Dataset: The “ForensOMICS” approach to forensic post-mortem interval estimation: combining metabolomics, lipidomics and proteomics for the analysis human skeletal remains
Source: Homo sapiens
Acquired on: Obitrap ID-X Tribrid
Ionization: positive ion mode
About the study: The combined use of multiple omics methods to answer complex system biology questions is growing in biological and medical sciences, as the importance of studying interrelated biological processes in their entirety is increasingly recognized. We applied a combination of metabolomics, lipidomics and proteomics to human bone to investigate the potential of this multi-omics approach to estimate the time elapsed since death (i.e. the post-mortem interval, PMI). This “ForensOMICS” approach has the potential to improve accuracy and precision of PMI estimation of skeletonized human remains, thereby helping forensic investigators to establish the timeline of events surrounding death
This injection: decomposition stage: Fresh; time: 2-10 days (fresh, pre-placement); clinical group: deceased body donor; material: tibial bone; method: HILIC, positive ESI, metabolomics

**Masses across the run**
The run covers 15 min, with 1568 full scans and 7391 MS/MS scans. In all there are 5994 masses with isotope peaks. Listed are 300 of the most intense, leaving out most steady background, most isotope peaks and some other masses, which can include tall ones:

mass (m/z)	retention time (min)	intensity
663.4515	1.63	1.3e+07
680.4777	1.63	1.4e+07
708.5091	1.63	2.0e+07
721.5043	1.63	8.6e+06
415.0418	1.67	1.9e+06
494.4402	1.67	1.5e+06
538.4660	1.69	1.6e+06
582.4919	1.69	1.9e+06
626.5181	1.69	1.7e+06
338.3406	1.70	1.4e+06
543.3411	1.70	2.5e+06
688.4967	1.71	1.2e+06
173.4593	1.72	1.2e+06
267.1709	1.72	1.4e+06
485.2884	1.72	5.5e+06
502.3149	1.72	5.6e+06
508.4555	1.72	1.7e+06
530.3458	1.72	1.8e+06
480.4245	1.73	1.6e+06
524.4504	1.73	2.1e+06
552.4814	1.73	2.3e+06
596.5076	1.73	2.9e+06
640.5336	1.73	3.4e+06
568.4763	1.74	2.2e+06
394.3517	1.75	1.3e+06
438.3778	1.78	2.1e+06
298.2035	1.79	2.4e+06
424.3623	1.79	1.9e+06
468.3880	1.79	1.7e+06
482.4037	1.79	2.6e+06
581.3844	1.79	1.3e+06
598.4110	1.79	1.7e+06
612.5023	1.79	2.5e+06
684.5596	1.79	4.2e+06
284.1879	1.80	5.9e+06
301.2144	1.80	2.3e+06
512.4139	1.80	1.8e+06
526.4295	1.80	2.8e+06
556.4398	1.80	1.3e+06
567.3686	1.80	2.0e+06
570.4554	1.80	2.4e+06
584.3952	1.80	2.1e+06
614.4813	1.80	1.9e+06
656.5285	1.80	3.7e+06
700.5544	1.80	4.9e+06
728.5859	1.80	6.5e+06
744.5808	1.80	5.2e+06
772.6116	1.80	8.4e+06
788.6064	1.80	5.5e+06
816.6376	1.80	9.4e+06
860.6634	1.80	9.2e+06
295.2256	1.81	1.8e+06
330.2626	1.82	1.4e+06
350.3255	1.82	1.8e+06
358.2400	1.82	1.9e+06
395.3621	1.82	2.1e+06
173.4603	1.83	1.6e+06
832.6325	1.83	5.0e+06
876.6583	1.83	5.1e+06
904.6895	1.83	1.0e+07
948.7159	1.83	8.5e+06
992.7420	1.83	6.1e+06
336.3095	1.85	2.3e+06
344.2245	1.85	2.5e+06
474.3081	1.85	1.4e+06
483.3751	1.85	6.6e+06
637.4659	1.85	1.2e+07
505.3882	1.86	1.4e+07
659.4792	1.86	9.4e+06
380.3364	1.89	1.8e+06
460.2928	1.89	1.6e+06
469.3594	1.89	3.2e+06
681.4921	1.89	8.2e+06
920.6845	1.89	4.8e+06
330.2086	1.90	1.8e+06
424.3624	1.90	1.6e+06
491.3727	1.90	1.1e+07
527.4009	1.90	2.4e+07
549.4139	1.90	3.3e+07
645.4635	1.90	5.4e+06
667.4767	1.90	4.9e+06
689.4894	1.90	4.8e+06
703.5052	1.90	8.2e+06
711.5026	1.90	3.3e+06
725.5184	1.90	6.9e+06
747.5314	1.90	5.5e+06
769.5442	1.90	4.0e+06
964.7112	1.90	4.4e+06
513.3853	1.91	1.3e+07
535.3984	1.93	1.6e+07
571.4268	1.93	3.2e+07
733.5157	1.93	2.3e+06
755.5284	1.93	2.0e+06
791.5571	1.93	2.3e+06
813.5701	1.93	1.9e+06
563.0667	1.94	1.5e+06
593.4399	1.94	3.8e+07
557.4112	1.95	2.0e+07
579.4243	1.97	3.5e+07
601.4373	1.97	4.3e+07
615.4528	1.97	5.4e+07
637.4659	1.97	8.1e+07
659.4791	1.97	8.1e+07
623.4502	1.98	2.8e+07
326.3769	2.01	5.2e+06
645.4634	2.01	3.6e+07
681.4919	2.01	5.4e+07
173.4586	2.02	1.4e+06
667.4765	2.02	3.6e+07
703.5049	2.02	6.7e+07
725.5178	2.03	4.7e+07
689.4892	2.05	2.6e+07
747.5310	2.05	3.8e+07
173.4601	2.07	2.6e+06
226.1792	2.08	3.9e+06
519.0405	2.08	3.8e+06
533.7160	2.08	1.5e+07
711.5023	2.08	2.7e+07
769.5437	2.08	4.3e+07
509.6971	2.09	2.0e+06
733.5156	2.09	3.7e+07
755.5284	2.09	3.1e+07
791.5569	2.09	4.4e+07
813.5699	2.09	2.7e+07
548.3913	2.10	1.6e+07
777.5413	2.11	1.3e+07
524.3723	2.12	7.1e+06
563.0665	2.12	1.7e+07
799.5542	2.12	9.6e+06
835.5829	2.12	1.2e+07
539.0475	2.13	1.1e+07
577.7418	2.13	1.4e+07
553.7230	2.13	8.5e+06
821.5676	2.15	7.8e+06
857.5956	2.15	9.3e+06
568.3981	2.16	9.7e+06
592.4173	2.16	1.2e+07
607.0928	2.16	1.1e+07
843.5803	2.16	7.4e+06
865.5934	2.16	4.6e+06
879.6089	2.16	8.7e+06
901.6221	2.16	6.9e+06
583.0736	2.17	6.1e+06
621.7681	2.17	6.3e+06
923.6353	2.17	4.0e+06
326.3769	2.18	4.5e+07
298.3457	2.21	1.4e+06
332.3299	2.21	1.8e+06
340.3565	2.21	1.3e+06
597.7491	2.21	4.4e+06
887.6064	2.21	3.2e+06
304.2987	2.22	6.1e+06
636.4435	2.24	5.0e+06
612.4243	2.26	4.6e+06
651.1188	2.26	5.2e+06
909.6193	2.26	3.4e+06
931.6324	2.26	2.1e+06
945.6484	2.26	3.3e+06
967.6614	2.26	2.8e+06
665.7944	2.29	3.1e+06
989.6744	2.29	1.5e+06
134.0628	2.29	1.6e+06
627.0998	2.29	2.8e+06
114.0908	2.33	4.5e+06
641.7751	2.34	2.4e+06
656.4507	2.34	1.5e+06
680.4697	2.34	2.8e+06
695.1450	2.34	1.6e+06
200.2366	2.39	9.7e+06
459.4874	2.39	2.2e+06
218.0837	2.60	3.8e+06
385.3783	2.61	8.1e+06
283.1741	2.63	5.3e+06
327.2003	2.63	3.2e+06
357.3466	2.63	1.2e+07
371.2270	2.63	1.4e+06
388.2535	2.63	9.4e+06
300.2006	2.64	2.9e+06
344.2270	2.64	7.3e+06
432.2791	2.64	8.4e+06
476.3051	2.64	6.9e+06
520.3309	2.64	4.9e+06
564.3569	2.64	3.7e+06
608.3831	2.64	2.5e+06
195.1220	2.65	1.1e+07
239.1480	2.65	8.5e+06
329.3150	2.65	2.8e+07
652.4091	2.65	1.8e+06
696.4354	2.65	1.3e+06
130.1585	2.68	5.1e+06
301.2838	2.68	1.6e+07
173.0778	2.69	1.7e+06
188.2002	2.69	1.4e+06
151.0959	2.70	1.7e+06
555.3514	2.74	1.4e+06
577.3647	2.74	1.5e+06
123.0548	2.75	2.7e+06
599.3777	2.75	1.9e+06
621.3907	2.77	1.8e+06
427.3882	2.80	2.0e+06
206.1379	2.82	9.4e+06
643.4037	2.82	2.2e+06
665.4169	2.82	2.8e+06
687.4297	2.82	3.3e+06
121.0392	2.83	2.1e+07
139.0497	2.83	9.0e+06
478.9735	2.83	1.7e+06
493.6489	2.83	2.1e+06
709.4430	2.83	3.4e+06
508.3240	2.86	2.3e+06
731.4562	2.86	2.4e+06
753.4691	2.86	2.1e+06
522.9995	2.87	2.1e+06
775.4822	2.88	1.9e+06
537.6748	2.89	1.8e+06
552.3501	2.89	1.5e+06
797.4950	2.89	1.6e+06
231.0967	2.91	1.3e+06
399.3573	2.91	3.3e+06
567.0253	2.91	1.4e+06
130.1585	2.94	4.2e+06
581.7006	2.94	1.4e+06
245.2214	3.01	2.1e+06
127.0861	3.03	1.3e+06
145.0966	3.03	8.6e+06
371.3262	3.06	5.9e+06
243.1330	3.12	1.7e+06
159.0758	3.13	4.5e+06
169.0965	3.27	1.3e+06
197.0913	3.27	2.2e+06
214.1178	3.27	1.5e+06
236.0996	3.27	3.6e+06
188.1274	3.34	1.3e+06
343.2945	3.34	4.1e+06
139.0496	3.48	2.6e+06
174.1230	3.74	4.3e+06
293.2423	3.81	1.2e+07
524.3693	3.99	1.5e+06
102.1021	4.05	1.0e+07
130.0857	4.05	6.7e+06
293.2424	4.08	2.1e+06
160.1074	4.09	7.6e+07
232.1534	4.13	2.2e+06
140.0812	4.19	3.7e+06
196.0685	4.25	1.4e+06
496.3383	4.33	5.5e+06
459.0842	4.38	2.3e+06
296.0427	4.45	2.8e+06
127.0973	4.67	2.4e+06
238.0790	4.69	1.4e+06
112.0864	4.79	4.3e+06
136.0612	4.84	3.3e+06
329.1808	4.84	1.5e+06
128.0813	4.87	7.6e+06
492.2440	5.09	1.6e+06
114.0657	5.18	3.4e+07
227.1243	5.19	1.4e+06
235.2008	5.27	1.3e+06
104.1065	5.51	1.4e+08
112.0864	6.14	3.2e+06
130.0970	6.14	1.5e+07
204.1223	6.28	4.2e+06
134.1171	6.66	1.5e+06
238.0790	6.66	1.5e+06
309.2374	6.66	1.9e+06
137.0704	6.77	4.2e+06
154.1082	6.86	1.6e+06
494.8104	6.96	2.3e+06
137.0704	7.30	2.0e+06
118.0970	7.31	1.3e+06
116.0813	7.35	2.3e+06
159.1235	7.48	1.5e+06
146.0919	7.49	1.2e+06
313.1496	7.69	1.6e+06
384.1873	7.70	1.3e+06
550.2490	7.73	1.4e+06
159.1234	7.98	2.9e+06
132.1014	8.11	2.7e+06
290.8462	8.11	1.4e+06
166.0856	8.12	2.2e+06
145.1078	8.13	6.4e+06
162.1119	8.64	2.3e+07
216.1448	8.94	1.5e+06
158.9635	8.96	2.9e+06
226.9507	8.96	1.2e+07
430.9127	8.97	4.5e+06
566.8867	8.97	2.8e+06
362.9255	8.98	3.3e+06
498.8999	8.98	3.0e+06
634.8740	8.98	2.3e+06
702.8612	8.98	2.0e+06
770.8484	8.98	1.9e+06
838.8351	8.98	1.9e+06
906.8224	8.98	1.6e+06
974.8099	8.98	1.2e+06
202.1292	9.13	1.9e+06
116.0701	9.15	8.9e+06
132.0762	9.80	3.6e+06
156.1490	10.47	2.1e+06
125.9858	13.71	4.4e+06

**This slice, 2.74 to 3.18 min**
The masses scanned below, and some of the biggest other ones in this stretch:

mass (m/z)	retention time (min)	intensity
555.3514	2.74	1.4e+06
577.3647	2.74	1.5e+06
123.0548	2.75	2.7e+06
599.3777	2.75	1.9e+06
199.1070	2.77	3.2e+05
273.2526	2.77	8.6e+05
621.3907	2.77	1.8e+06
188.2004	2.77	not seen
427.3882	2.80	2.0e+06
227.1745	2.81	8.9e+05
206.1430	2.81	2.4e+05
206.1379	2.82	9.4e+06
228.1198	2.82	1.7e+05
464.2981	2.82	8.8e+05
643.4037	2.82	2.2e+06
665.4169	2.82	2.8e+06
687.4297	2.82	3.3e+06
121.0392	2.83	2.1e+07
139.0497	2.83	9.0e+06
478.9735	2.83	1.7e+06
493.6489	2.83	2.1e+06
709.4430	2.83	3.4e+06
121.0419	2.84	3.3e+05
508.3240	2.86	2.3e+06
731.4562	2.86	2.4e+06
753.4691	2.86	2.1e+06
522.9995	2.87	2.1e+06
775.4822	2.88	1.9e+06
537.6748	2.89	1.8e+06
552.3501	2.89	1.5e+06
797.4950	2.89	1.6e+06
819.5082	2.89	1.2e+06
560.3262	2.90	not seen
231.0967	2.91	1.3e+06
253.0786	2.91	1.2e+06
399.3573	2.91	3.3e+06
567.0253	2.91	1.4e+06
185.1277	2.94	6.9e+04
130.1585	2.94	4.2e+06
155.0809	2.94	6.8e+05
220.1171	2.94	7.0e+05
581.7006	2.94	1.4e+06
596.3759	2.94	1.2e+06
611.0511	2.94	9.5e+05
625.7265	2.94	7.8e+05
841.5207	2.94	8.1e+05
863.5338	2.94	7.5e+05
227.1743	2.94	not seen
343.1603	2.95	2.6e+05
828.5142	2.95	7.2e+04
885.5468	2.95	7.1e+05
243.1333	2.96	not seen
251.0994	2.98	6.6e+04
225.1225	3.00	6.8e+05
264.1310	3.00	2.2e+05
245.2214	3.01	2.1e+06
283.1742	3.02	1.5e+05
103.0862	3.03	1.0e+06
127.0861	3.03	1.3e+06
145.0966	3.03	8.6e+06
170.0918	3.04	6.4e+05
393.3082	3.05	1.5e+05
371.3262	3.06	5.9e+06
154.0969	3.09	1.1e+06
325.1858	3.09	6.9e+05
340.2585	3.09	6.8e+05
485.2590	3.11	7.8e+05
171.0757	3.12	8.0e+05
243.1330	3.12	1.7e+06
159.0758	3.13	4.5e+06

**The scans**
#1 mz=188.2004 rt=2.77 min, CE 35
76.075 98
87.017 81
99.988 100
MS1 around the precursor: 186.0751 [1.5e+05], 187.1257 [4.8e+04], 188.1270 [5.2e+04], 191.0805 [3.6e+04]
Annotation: Likely formula C11H25NO ([M+H]+, ion C11H26NO+).

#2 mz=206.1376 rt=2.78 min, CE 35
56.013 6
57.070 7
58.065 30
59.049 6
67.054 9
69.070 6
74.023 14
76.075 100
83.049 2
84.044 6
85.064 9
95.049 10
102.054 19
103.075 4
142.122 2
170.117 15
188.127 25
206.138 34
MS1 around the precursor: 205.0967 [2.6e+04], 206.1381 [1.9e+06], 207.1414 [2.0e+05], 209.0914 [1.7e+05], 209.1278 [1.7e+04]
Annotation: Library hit: Dexpanthenol; C9H19NO4; [M+H]+; CC(C)(CO)C(O)C(=O)NCCCO.
Peak formulas, by exact mass:
  206.138 = C9H20NO4+ (precursor)
  188.127 = C9H18NO3+ loss of H2O
  170.117 = C9H16NO2+ loss of 2 H2O
  103.075 = C5H11O2+ (*C(O)C(C)(C)CO)
  102.054 = C4H8NO2+ (*C(=O)NCCCO)
  95.049 = C6H7O+
  85.064 = C5H9O+
  84.044 = C4H6NO+
  76.075 = C3H10NO+
  74.023 = C2H4NO2+
  69.070 = C5H9+
  67.054 = C5H7+
  59.049 = C3H7O+
  58.065 = C3H8N+
  57.070 = C4H9+
  56.013 = C2H2NO+

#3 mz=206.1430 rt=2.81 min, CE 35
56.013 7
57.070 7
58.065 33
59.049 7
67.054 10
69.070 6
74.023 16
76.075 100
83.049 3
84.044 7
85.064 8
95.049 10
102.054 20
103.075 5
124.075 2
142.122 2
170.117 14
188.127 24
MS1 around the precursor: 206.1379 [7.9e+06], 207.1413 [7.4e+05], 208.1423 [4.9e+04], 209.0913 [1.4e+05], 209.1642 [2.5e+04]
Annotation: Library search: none. No formula scored well. The spectrum may be mixed.

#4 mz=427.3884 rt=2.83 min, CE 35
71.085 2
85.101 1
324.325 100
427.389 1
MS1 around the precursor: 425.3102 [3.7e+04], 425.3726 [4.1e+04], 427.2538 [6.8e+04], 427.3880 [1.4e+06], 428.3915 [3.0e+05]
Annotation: [M+H]+ of C25H50N2O3; a weak lead is carboxymethyl-dimethyl-[3-(octadecanoylamino)propyl]azanium, CCCCCCCCCCCCCCCCCC(=O)NCCC[N+](C)(C)CC(=O)[O-] or something close to it. Class: Carboxylic acids and derivatives.
Peak formulas, by exact mass:
  427.389 = C25H51N2O3+ (precursor)
  324.325 = C21H42NO+

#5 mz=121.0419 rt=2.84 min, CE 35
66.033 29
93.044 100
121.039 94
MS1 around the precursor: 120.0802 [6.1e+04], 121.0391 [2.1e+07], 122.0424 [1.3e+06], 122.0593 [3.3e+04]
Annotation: Likely formula C6H4N2O ([M+H]+, ion C6H5N2O+).
Peak formulas, by exact mass:
  121.039 = C6H5N2O+ (precursor)
  93.044 = C5H5N2+ loss of CO
  66.033 = C4H4N+ loss of C2HNO

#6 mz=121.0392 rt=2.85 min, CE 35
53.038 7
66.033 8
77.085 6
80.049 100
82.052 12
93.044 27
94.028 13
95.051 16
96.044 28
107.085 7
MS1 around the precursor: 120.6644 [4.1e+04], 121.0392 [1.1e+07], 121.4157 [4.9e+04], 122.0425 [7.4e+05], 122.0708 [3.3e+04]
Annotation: Tentative composition C6H5N2O+. Some main peaks are unassigned, so the spectrum may be mixed.

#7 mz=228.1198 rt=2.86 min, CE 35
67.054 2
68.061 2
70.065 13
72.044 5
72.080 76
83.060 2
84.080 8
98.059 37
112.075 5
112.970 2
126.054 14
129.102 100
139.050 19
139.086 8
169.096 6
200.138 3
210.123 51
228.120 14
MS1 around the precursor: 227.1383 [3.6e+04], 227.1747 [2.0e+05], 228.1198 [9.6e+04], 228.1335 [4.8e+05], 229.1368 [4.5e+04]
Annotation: Comes out with scan 2, and together they fit one molecule, C9H19NO4, as [M+H]+ there and [M+Na]+ here. That would make the ion C9H19NNaO4+.

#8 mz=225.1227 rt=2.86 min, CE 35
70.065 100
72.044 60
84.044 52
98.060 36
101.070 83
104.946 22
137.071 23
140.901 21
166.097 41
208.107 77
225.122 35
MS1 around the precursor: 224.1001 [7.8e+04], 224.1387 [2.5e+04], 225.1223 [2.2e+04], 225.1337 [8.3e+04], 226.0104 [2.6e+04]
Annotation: Tentative composition C11H17N2O3+. The spectrum may be mixed.
Peak formulas, by exact mass:
  225.122 = C11H17N2O3+ (precursor)
  137.071 = C7H9N2O+ loss of C4H8O2
  101.070 = C4H9N2O+
  98.060 = C5H8NO+
  84.044 = C4H6NO+
  72.044 = C3H6NO+
  70.065 = C4H8N+

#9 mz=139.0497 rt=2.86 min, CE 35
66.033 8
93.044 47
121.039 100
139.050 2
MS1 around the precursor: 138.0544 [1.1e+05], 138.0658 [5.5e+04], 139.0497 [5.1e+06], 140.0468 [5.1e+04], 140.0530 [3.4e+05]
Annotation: [M+H]+ of C6H6N2O2; probably Urocanic acid, O=C(O)C=Cc1cnc[nH]1 or a near isomer.
Peak formulas, by exact mass:
  139.050 = C6H7N2O2+ (precursor)
  121.039 = C6H5N2O+ loss of H2O
  93.044 = C5H5N2+ loss of CH2O2
  66.033 = C4H4N+ loss of C2H3NO2
Ranked candidates for C6H6N2O2 [M+H]+:
  Urocanic acid, O=C(O)C=Cc1cnc[nH]1: 20%
  none of these: 80%

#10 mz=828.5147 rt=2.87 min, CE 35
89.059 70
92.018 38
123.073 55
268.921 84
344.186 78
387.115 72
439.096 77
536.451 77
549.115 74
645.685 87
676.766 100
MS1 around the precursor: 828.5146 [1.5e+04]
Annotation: Tentative composition C36H78NO19+. A better scan would help confirm this. Some main peaks are unassigned, so the spectrum may be mixed.

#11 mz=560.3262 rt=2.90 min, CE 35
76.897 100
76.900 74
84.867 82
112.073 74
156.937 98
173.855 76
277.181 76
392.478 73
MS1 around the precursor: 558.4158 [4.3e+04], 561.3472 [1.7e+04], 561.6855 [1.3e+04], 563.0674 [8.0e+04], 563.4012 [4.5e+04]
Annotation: The ion is C24H50NO13+. A better scan would help confirm this. Some main peaks are unassigned, so the spectrum may be mixed.

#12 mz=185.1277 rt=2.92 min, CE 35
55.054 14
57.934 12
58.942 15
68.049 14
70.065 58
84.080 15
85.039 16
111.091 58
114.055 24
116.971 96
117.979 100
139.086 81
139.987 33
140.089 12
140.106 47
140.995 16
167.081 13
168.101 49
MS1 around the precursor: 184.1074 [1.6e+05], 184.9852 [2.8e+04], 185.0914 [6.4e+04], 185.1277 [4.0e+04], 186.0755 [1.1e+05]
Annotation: Tentative composition C9H17N2O2+. The spectrum may be mixed.
Peak formulas, by exact mass:
  168.101 = C9H14NO2+ loss of NH3
  140.106 = C8H14NO+ loss of CH3NO
  139.086 = C7H11N2O+ loss of C2H6O
  114.055 = C5H8NO2+ loss of C4H9N
  111.091 = C6H11N2+ loss of C3H6O2
  85.039 = C3H5N2O+
  84.080 = C5H10N+
  70.065 = C4H8N+
  68.049 = C4H6N+
  55.054 = C4H7+

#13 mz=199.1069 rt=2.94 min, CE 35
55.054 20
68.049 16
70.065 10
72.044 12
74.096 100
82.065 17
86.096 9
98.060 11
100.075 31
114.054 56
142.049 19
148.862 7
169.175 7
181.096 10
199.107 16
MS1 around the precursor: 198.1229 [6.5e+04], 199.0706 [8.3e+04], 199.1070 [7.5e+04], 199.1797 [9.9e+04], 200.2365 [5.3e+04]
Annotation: Likely formula C9H14N2O3 ([M+H]+, ion C9H15N2O3+). The spectrum may be mixed.
Peak formulas, by exact mass:
  199.107 = C9H15N2O3+ (precursor)
  181.096 = C9H13N2O2+ loss of H2O
  142.049 = C6H8NO3+ loss of C3H7N
  114.054 = C5H8NO2+ loss of C4H7NO
  100.075 = C5H10NO+ loss of C4H5NO2
  98.060 = C5H8NO+
  86.096 = C5H12N+
  82.065 = C5H8N+
  74.096 = C4H12N+
  72.044 = C3H6NO+
  70.065 = C4H8N+
  68.049 = C4H6N+
  55.054 = C4H7+

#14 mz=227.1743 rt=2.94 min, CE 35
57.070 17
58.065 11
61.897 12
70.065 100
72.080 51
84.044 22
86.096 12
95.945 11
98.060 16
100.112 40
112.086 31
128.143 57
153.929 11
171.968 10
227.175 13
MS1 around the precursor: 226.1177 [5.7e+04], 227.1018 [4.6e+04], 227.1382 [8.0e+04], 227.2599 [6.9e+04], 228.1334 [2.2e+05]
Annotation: Tentative composition C12H23N2O2+.
Peak formulas, by exact mass:
  227.175 = C12H23N2O2+ (precursor)
  128.143 = C8H18N+ loss of C4H5NO2
  100.112 = C6H14N+
  98.060 = C5H8NO+
  86.096 = C5H12N+
  84.044 = C4H6NO+
  72.080 = C4H10N+
  70.065 = C4H8N+
  58.065 = C3H8N+
  57.070 = C4H9+

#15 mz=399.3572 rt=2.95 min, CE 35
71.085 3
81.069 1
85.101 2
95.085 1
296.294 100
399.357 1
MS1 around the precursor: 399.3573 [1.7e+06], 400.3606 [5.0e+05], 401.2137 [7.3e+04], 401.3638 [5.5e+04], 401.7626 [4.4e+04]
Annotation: [M+H]+ of C23H46N2O3; probably pendecamaine, CCCCCCCCCCCCCCCC(=O)NCCC[N+](C)(C)CC(=O)[O-] or a near isomer. Class: Carboxylic acids and derivatives.
Peak formulas, by exact mass:
  399.357 = C23H47N2O3+ (precursor)
  296.294 = C19H38NO+

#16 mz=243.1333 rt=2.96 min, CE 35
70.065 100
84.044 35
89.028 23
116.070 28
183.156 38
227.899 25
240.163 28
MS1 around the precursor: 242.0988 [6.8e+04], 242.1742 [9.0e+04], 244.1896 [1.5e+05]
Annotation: Tentative composition C11H19N2O4+.
Peak formulas, by exact mass:
  116.070 = C5H10NO2+
  84.044 = C4H6NO+
  70.065 = C4H8N+

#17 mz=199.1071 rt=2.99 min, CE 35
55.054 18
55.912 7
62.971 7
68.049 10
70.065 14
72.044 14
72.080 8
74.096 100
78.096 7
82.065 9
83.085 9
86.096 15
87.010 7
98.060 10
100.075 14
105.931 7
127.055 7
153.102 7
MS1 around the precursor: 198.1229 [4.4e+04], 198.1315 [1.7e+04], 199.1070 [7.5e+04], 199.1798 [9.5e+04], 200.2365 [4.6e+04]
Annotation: Likely formula C9H14N2O3 ([M+H]+, ion C9H15N2O3+). The spectrum may be mixed.
Peak formulas, by exact mass:
  153.102 = C8H13N2O+ loss of CH2O2
  100.075 = C5H10NO+ loss of C4H5NO2
  98.060 = C5H8NO+
  86.096 = C5H12N+
  83.085 = C6H11+
  82.065 = C5H8N+
  74.096 = C4H12N+
  72.080 = C4H10N+
  72.044 = C3H6NO+
  70.065 = C4H8N+
  68.049 = C4H6N+
  55.054 = C4H7+

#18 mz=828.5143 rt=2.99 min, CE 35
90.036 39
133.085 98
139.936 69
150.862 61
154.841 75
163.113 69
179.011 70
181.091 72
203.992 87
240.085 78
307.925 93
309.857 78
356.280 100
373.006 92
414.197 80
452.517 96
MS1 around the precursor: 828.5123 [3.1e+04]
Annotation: Tentative composition C36H78NO19+. A better scan would help confirm this.

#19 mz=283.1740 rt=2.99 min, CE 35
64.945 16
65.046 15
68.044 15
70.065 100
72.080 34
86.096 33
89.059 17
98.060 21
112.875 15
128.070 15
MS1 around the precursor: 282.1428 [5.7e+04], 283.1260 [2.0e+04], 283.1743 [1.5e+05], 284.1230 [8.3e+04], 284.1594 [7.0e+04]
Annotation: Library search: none. No formula scored well.

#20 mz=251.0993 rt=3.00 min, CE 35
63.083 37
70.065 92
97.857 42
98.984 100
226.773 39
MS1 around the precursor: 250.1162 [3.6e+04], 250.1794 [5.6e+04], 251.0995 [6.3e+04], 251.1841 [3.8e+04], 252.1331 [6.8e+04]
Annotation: Tentative composition C10H16N2NaO4+. Another ion of the same compound would help confirm this. The spectrum may be mixed.
Peak formulas, by exact mass:
  70.065 = C4H8N+

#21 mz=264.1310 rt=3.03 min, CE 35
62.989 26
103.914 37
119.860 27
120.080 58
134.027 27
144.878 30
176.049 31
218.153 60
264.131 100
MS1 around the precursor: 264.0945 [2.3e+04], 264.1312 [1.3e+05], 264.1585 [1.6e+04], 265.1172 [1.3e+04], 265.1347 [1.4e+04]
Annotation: The ion is C11H19N3NaO3+. Another ion of the same compound would help confirm this. Some main peaks are unassigned, so the spectrum may be mixed.

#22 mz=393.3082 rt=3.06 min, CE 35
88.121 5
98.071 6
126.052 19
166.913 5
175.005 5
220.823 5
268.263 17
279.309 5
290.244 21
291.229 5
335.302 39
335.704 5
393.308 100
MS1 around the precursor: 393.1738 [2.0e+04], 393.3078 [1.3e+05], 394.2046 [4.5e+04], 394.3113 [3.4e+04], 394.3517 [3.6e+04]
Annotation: [M+Na]+ of C21H42N2O3; probably Myristamidopropyl betaine, CCCCCCCCCCCCCC(=O)NCCC[N+](C)(C)CC(=O)[O-] or a near isomer. Class: Carboxylic acids and derivatives.
Peak formulas, by exact mass:
  393.308 = C21H42N2NaO3+ (precursor)
  335.302 = C19H40N2NaO+ loss of C2H2O2
  291.229 = C19H31O2+
  290.244 = C17H33NNaO+
  268.263 = C17H34NO+
  126.052 = C4H9NNaO2+

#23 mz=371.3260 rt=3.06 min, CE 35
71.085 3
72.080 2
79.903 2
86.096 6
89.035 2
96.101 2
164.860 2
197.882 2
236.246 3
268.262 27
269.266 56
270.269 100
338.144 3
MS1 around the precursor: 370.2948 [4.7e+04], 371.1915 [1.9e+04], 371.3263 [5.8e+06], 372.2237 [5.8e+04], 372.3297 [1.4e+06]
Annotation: Appears at about the same time as scan 22, and the two masses fit one molecule, C21H42N2O3, as [M+Na]+ there and [M+H]+ here. The ion is then C21H43N2O3+.

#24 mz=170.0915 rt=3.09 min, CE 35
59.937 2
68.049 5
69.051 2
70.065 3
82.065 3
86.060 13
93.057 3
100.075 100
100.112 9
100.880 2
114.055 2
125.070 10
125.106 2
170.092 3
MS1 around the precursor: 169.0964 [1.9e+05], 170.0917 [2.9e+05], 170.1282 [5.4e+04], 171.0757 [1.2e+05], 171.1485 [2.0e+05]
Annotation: Likely formula C7H11N3O2 ([M+H]+, ion C7H12N3O2+).
Peak formulas, by exact mass:
  170.092 = C7H12N3O2+ (precursor)
  125.070 = C6H9N2O+ loss of CH3NO
  100.075 = C5H10NO+ loss of C2H2N2O
  86.060 = C4H8NO+ loss of C3H4N2O
  68.049 = C4H6N+
Ranked candidates for C7H11N3O2 [M+H]+:
  COC1CC2C(=O)N=C(N)N2C1: 46%
  none of these: 54%

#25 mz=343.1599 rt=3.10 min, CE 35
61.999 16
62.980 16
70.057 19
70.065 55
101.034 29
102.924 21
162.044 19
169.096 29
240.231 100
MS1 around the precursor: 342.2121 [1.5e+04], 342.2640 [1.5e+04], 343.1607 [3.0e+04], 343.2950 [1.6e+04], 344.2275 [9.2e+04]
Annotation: Tentative composition C14H23N4O6+. A better scan would help confirm this. Some main peaks are unassigned, so the spectrum may be mixed. The spectrum may be mixed.

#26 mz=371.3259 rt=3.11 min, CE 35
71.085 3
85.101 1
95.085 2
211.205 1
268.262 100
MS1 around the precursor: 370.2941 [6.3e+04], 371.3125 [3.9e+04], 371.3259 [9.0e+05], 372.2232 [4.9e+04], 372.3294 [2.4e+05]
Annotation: Appears at about the same time as scan 22, and the two masses fit one molecule, C21H42N2O3, as [M+Na]+ there and [M+H]+ here. So this ion is probably C21H43N2O3+.
Peak formulas, by exact mass:
  268.262 = C17H34NO+

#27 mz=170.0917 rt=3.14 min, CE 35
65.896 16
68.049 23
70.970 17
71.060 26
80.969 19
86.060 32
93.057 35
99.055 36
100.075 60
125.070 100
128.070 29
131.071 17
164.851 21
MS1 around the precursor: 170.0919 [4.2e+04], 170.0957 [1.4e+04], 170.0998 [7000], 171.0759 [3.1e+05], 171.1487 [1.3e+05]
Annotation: Likely formula C7H11N3O2 ([M+H]+, ion C7H12N3O2+). The spectrum may be mixed.
Peak formulas, by exact mass:
  128.070 = C6H10NO2+ loss of CH2N2
  125.070 = C6H9N2O+ loss of CH3NO
  100.075 = C5H10NO+ loss of C2H2N2O
  99.055 = C4H7N2O+ loss of C3H5NO
  93.057 = C6H7N+•
  86.060 = C4H8NO+ loss of C3H4N2O
  71.060 = C3H7N2+ loss of C4H5NO2
  68.049 = C4H6N+

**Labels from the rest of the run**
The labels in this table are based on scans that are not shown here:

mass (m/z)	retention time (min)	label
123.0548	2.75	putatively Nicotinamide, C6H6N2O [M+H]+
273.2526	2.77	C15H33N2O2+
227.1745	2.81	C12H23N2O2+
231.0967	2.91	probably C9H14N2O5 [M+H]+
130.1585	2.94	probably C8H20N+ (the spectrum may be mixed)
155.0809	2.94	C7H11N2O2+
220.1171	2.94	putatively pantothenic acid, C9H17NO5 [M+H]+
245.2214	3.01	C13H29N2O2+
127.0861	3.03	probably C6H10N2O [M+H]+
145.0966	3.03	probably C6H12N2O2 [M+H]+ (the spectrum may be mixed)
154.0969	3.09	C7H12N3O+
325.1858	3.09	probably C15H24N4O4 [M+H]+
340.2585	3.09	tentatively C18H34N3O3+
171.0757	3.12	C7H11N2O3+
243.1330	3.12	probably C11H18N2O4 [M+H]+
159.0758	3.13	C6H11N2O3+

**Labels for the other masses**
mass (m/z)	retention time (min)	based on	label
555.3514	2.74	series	likely a PEG-type polymer or detergent, in a series with steps of C2H4O
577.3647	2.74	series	likely a PEG-type polymer or detergent, in a series with steps of C2H4O
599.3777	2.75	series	likely a PEG-type polymer or detergent, in a series with steps of C2H4O
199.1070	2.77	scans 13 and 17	probably C9H14N2O3 [M+H]+ (the spectrum may be mixed)
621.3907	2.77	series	likely a PEG-type polymer or detergent, in a series with steps of C2H4O
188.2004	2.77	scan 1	probably C11H25NO [M+H]+ (not in the survey scan, so doubtful)
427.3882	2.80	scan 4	tentatively carboxymethyl-dimethyl-[3-(octadecanoylamino)propyl]azanium or an isomer, C25H50N2O3 [M+H]+, usually a lab contaminant
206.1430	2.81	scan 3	unlabelled
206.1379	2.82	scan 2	putatively Dexpanthenol, C9H19NO4 [M+H]+
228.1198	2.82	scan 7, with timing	probably [M+Na]+ of the molecule that gives 206.1379 (putatively Dexpanthenol)
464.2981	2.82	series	likely a PEG-type polymer or detergent, in a series with steps of C2H4O
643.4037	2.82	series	likely a PEG-type polymer or detergent, in a series with steps of C2H4O
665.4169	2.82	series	likely a PEG-type polymer or detergent, in a series with steps of C2H4O
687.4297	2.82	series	likely a PEG-type polymer or detergent, in a series with steps of C2H4O
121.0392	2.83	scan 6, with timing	probably [M+H-H2O]+ of the molecule that gives 139.0497 (likely Urocanic acid or an isomer)
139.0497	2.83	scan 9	likely Urocanic acid or an isomer, C6H6N2O2 [M+H]+
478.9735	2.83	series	likely a PEG-type polymer or detergent, in a series with steps of C2H4O
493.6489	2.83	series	likely a PEG-type polymer or detergent, in a series with steps of C2H4O
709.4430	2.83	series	likely a PEG-type polymer or detergent, in a series with steps of C2H4O
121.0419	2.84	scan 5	probably C6H4N2O [M+H]+
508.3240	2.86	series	likely a PEG-type polymer or detergent, in a series with steps of C2H4O
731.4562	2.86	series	likely a PEG-type polymer or detergent, in a series with steps of C2H4O
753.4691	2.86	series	likely a PEG-type polymer or detergent, in a series with steps of C2H4O
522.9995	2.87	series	likely a PEG-type polymer or detergent, in a series with steps of C2H4O
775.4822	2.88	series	likely a PEG-type polymer or detergent, in a series with steps of C2H4O
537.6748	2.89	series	likely a PEG-type polymer or detergent, in a series with steps of C2H4O
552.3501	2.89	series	likely a PEG-type polymer or detergent, in a series with steps of C2H4O
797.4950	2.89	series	likely a PEG-type polymer or detergent, in a series with steps of C2H4O
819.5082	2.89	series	likely a PEG-type polymer or detergent, in a series with steps of C2H4O
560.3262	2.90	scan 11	probably C24H50NO13+ (the spectrum may be mixed) (not in the survey scan, so doubtful)
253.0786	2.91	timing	probably [M+Na]+ of the molecule that gives 231.0967 (C9H14N2O5)
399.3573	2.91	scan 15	likely pendecamaine or an isomer, C23H46N2O3 [M+H]+, usually a lab contaminant
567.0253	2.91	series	likely a PEG-type polymer or detergent, in a series with steps of C2H4O
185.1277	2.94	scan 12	tentatively C9H17N2O2+ (the spectrum may be mixed)
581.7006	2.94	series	likely a PEG-type polymer or detergent, in a series with steps of C2H4O
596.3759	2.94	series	likely a PEG-type polymer or detergent, in a series with steps of C2H4O
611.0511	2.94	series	likely a PEG-type polymer or detergent, in a series with steps of C2H4O
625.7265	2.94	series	likely a PEG-type polymer or detergent, in a series with steps of C2H4O
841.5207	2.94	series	likely a PEG-type polymer or detergent, in a series with steps of C2H4O
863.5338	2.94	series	likely a PEG-type polymer or detergent, in a series with steps of C2H4O
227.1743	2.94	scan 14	tentatively C12H23N2O2+ (not in the survey scan, so doubtful)
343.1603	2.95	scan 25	tentatively C14H23N4O6+ (the spectrum may be mixed)
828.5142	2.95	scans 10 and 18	tentatively C36H78NO19+ (the spectrum may be mixed)
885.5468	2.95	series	likely a PEG-type polymer or detergent, in a series with steps of C2H4O
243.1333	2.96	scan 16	tentatively C11H19N2O4+ (not in the survey scan, so doubtful)
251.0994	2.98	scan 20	tentatively C10H16N2NaO4+ (the spectrum may be mixed)
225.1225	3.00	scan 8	tentatively C11H17N2O3+ (the spectrum may be mixed)
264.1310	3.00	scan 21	probably C11H19N3NaO3+ (the spectrum may be mixed)
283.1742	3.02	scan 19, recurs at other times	unlabelled (perhaps background, or a peak's tail)
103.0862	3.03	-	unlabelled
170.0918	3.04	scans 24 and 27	probably C7H11N3O2 [M+H]+
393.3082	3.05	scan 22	likely Myristamidopropyl betaine or an isomer, C21H42N2O3 [M+Na]+, usually a lab contaminant
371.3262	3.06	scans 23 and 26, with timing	probably [M+H]+ of the molecule that gives 393.3082 (likely Myristamidopropyl betaine or an isomer), usually a lab contaminant
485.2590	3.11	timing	probably [2M+H]+ of the molecule that gives 243.1330 (C11H18N2O4)

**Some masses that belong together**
- At 2.82 min, 2 masses probably come from one molecule, putatively Dexpanthenol (C9H19NO4): 206.1379 [M+H]+ and 228.1198 [M+Na]+.
- At 2.83 min, 2 masses probably come from one molecule, likely Urocanic acid or an isomer (C6H6N2O2): 139.0497 [M+H]+ and 121.0392 [M+H-H2O]+.
- At 2.91 min, 2 masses probably come from one molecule, C9H14N2O5: 231.0967 [M+H]+ and 253.0786 [M+Na]+.
- At 3.05 min, 2 masses probably come from one molecule, likely Myristamidopropyl betaine or an isomer (C21H42N2O3), usually a lab contaminant: 393.3082 [M+Na]+ and 371.3262 [M+H]+.
- At 3.12 min, 2 masses probably come from one molecule, C11H18N2O4: 243.1330 [M+H]+ and 485.2590 [2M+H]+.